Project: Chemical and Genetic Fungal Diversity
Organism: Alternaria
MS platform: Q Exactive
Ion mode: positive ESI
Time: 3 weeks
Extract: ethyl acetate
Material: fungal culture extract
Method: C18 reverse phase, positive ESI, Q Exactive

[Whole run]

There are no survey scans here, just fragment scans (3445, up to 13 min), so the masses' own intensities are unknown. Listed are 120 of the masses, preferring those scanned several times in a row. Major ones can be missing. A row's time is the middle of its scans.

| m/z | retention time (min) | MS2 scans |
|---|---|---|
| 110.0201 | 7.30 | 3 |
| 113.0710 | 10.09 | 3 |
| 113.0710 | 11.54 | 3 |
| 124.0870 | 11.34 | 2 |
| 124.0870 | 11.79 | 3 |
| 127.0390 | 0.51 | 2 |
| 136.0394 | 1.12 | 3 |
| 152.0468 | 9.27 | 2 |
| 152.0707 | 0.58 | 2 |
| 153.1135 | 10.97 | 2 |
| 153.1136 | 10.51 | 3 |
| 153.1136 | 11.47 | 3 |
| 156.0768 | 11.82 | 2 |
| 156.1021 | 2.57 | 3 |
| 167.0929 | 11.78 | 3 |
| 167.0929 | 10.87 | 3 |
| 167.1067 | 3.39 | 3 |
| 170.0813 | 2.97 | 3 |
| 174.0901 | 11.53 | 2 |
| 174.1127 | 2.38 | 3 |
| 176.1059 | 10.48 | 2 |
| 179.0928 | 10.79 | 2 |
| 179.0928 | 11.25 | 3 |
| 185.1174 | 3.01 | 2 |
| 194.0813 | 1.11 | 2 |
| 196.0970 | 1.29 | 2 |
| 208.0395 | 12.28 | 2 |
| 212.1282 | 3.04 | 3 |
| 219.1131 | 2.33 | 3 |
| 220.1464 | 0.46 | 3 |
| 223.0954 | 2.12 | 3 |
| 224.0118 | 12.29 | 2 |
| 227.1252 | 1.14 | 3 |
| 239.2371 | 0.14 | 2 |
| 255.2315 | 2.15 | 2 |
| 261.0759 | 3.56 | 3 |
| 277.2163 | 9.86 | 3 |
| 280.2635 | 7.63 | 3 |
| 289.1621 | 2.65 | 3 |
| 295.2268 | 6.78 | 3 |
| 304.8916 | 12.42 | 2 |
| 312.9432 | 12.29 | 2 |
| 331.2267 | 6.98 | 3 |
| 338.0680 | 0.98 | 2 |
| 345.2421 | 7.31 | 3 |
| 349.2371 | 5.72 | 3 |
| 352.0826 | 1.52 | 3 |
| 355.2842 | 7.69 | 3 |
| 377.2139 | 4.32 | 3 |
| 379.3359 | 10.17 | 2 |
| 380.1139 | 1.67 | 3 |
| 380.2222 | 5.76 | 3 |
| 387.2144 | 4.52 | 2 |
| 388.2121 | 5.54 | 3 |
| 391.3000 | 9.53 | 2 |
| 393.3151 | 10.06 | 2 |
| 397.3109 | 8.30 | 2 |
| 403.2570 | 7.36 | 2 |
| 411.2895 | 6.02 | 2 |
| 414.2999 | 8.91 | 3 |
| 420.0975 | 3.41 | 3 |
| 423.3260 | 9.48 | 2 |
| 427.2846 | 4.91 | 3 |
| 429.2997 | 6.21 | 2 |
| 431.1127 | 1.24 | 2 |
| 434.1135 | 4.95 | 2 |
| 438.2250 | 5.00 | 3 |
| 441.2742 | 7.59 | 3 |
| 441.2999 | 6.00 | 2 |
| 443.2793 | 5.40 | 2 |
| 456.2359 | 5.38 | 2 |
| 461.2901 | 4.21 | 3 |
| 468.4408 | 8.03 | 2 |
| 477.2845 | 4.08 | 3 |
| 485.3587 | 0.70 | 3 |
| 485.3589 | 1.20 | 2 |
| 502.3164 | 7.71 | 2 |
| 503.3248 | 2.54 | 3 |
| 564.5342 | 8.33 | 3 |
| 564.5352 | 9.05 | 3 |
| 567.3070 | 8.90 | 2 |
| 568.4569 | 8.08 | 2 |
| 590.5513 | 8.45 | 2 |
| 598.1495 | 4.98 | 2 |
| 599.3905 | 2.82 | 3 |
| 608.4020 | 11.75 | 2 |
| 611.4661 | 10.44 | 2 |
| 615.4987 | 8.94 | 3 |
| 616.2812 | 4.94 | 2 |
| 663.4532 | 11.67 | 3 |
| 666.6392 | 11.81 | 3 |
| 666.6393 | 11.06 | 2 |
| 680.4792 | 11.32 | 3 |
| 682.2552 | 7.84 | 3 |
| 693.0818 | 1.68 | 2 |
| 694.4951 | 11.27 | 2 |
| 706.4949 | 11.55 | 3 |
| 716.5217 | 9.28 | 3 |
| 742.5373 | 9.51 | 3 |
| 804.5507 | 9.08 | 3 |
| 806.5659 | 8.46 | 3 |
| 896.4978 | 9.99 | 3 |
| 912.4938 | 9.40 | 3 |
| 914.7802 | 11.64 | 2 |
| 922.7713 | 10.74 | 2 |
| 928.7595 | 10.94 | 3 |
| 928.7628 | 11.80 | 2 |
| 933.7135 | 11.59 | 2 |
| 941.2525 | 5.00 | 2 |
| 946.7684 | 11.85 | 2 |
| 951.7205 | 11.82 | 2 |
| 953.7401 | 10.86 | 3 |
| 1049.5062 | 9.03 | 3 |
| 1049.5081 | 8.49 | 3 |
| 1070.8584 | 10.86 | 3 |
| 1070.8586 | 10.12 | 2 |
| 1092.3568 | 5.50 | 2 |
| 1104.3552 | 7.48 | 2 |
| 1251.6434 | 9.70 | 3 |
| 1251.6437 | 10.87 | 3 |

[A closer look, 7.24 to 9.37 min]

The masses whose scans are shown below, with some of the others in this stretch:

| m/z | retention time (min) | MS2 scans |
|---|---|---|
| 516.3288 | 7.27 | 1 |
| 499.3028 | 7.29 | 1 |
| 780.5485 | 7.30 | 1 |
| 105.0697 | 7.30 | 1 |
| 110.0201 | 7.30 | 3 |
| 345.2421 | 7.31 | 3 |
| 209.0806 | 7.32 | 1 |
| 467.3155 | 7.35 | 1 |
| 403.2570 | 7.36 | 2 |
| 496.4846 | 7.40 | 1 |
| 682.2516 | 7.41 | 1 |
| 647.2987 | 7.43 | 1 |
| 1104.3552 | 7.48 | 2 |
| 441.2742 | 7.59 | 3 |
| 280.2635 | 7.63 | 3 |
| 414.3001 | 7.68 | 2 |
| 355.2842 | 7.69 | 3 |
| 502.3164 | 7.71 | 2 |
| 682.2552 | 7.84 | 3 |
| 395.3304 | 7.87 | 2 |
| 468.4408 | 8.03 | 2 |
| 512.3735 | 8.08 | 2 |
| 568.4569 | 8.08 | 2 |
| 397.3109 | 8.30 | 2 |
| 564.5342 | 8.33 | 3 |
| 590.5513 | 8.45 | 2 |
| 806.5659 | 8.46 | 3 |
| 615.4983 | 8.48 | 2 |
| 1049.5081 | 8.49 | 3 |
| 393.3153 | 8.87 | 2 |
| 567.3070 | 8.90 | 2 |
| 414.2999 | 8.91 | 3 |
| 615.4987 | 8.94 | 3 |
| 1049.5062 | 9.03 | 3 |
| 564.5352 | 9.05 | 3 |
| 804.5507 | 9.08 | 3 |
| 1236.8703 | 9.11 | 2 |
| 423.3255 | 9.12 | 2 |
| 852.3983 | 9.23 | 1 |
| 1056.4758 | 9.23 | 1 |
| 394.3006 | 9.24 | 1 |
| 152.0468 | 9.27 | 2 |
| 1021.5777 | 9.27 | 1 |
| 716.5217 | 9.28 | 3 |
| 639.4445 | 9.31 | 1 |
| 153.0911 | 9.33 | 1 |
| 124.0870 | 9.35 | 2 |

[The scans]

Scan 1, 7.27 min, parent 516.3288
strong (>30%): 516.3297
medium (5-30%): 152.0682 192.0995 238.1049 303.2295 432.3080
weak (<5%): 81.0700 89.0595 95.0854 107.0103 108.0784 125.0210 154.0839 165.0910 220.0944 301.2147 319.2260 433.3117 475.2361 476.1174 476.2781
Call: Best ion formula, uncertain: C28H47NNaO6+.
Annotated peaks: 81.0700 C6H9+; 95.0854 C7H11+; 107.0103 C4H4NaO2+; 108.0784 C5H11NNa+; 125.0210 C4H6NaO3+; 152.0682 C6H11NNaO2+; 154.0839 C6H13NNaO2+; 165.0910 C10H13O2+; 192.0995 C9H15NNaO2+; 220.0944 C10H15NNaO3+; 238.1049 C10H17NNaO4+; 301.2147 C18H30NaO2+; 303.2295 C18H32NaO2+; 319.2260 C20H31O3+ loss of C8H16NNaO3; 432.3080 C24H43NNaO4+ loss of C4H4O2; 516.3297 C28H47NNaO6+ (precursor)

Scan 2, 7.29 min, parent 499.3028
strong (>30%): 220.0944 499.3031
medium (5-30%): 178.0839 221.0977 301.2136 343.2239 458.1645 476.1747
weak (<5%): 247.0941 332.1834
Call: Likely formula C28H44O6 ([M+Na]+, ion C28H44NaO6+).
Annotated peaks: 247.0941 C12H16NaO4+; 301.2136 C18H30NaO2+ loss of C10H14O4; 343.2239 C20H32NaO3+ loss of C8H12O3; 499.3031 C28H44NaO6+ (precursor)

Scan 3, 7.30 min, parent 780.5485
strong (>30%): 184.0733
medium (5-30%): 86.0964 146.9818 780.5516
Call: Best ion formula, uncertain: C42H80NNaO8P+. This scan alone may not settle the call.
Annotated peaks: 86.0964 C5H12N+; 146.9818 C2H5NaO4P+; 780.5516 C42H80NNaO8P+ (precursor)

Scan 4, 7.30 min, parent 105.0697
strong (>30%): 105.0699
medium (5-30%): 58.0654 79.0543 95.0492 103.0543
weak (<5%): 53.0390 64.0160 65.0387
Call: The ion is C8H9+.

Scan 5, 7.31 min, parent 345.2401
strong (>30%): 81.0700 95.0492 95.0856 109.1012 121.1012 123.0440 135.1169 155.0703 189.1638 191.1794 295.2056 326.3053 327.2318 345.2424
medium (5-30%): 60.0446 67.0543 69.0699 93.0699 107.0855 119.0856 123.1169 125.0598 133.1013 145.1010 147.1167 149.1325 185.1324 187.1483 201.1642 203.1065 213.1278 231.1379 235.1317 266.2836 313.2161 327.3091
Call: Small ions: 155.0703 C8H11O3+, 149.1325 C11H17+, 147.1167 C11H15+, 145.1010 C11H13+, 135.1169 C10H15+, 133.1013 C10H13+, 125.0598 C7H9O2+, 123.1169 C9H15+, 123.0440 C7H7O2+, 121.1012 C9H13+, 119.0856 C9H11+, 109.1012 C8H13+, 107.0855 C8H11+, 95.0856 C7H11+, 95.0492 C6H7O+, 93.0699 C7H9+, 81.0700 C6H9+, 69.0699 C5H9+, 67.0543 C5H7+, 60.0446 C2H6NO+. Formula: undetermined. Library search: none.

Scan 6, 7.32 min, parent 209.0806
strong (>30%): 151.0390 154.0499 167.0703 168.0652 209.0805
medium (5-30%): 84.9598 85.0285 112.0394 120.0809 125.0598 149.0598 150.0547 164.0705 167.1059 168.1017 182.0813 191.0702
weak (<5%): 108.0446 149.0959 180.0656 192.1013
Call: Likely formula C11H12O4 ([M+H]+, ion C11H13O4+).

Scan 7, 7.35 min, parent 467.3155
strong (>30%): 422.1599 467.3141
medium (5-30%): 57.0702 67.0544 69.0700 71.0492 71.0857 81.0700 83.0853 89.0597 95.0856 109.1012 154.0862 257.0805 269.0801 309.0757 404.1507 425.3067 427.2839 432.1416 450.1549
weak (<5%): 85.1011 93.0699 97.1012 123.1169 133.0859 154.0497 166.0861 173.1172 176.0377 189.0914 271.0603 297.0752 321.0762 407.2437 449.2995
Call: Best ion formula, uncertain: C28H44NaO4+.

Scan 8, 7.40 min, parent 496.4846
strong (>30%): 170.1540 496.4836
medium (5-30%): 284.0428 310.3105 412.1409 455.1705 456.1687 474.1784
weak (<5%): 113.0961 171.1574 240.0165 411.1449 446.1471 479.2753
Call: Small ions: 170.1540 C10H20NO+. Formula candidates: C30H62N3O2+ 0.12. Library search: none.

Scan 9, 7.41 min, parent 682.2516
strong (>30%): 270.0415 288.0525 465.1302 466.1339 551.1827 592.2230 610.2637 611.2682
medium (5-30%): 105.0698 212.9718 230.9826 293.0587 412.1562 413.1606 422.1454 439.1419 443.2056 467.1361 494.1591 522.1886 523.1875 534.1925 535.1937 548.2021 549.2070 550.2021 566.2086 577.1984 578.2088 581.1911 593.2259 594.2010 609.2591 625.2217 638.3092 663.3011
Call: Small ions: 105.0698 C8H9+. Formula: undetermined. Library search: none.

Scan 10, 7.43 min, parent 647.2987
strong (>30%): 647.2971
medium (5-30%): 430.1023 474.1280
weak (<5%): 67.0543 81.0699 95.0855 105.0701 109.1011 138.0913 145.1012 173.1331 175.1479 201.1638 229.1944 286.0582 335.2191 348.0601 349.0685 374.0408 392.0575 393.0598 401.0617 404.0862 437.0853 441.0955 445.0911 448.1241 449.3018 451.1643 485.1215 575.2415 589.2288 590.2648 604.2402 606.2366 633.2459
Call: The ion is C39H44NaO7+. This ion alone may not settle the call.

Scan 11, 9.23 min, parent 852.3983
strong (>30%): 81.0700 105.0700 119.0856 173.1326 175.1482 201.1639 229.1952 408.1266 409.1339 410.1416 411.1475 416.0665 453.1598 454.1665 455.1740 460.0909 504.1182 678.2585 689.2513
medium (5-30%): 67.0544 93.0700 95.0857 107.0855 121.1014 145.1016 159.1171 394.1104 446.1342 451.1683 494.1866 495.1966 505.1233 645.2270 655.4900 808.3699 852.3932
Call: Small ions: 173.1326 C13H17+, 159.1171 C12H15+, 145.1016 C11H13+, 121.1014 C9H13+, 119.0856 C9H11+, 107.0855 C8H11+, 105.0700 C8H9+, 95.0857 C7H11+, 93.0700 C7H9+, 81.0700 C6H9+, 67.0544 C5H7+. Formula: undetermined. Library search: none.

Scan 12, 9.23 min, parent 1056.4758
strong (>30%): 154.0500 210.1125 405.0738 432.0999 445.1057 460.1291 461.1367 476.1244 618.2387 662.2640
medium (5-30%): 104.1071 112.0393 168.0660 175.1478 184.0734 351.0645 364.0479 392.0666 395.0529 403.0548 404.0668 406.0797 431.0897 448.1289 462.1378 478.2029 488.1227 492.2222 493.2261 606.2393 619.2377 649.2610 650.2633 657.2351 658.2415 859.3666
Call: Small ions: 168.0660 C8H10NO3+, 154.0500 C7H8NO3+, 112.0393 C5H6NO2+, 104.1071 C5H14NO+. Formula: undetermined. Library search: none.

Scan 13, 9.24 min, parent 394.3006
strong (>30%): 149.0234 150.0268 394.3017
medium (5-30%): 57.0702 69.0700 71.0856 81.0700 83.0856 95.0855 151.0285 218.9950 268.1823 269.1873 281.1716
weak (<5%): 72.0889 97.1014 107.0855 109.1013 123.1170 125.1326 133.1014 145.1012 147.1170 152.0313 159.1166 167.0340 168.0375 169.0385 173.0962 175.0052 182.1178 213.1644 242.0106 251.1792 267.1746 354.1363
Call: Small ions: 159.1166 C12H15+, 147.1170 C11H15+, 145.1012 C11H13+, 133.1014 C10H13+, 125.1326 C9H17+, 123.1170 C9H15+, 109.1013 C8H13+, 107.0855 C8H11+, 97.1014 C7H13+, 95.0855 C7H11+, 83.0856 C6H11+, 81.0700 C6H9+, 71.0856 C5H11+, 69.0700 C5H9+, 57.0702 C4H9+. Formula: undetermined. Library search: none.

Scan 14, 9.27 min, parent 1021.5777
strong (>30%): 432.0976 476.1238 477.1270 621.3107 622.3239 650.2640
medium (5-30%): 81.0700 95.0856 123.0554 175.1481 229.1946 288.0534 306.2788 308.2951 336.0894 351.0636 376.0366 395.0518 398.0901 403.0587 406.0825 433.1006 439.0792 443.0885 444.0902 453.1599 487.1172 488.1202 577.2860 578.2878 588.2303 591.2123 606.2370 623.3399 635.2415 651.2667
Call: Small ions: 123.0554 C6H7N2O+, 95.0856 C7H11+, 81.0700 C6H9+. Formula: undetermined. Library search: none.

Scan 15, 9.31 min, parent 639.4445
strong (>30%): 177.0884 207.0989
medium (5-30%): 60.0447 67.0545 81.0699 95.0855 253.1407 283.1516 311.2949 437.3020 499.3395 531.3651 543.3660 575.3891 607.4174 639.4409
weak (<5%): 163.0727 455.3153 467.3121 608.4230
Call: Neutral losses: CH4O to 607.4174. Small ions: 95.0855 C7H11+, 81.0699 C6H9+, 67.0545 C5H7+, 60.0447 C2H6NO+. Formula: undetermined. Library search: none.

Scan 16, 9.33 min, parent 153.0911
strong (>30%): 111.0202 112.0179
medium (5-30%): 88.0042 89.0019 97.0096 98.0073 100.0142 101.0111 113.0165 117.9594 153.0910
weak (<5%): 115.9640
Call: The ion is C9H13O2+. This scan alone may not settle the call. Some main peaks are unassigned, so the spectrum may be mixed.

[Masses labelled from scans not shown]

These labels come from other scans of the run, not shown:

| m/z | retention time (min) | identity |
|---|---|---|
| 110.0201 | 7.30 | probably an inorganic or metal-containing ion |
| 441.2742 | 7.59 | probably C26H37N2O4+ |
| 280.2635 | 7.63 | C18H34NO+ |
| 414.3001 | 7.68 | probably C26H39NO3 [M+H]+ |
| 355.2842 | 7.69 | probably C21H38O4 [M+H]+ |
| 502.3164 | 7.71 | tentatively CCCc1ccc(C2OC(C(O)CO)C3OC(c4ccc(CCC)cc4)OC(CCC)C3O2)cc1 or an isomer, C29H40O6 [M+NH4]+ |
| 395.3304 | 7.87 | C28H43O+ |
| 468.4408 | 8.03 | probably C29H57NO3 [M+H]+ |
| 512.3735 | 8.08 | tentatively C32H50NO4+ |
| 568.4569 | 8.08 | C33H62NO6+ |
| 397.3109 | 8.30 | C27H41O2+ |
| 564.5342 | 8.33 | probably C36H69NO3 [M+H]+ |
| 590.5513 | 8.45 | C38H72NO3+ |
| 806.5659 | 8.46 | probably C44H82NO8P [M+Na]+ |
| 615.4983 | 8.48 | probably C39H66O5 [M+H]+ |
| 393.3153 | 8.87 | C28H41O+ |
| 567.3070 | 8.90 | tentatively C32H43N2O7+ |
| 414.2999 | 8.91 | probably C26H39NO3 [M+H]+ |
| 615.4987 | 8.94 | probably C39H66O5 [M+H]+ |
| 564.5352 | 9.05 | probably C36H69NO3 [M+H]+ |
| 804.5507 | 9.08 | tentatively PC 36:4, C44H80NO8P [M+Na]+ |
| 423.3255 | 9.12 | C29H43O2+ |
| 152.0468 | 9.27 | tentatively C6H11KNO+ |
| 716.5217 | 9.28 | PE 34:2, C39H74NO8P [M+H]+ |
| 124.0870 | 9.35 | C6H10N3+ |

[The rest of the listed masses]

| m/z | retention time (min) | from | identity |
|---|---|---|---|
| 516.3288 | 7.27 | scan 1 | tentatively C28H47NNaO6+ |
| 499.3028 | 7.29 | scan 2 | probably C28H44O6 [M+Na]+ |
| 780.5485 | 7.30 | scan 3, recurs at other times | tentatively C42H80NNaO8P+ (perhaps background, or a peak's tail) |
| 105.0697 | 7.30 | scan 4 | probably C8H9+ |
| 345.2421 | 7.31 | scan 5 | no label |
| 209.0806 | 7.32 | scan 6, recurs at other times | probably C11H12O4 [M+H]+ (perhaps background, or a peak's tail) |
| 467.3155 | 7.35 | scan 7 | tentatively C28H44NaO4+ |
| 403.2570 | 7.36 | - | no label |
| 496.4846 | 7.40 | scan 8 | no label |
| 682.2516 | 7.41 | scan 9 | no label |
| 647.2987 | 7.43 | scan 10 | probably C39H44NaO7+ |
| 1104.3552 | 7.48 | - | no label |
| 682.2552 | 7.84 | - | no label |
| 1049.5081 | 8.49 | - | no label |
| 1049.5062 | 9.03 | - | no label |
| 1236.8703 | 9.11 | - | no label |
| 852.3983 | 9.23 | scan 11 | no label |
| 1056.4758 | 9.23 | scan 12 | no label |
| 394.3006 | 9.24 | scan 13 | no label |
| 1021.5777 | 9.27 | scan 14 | no label |
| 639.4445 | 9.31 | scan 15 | no label |
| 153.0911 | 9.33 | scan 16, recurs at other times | probably C9H13O2+ (the spectrum may be mixed) (perhaps background, or a peak's tail) |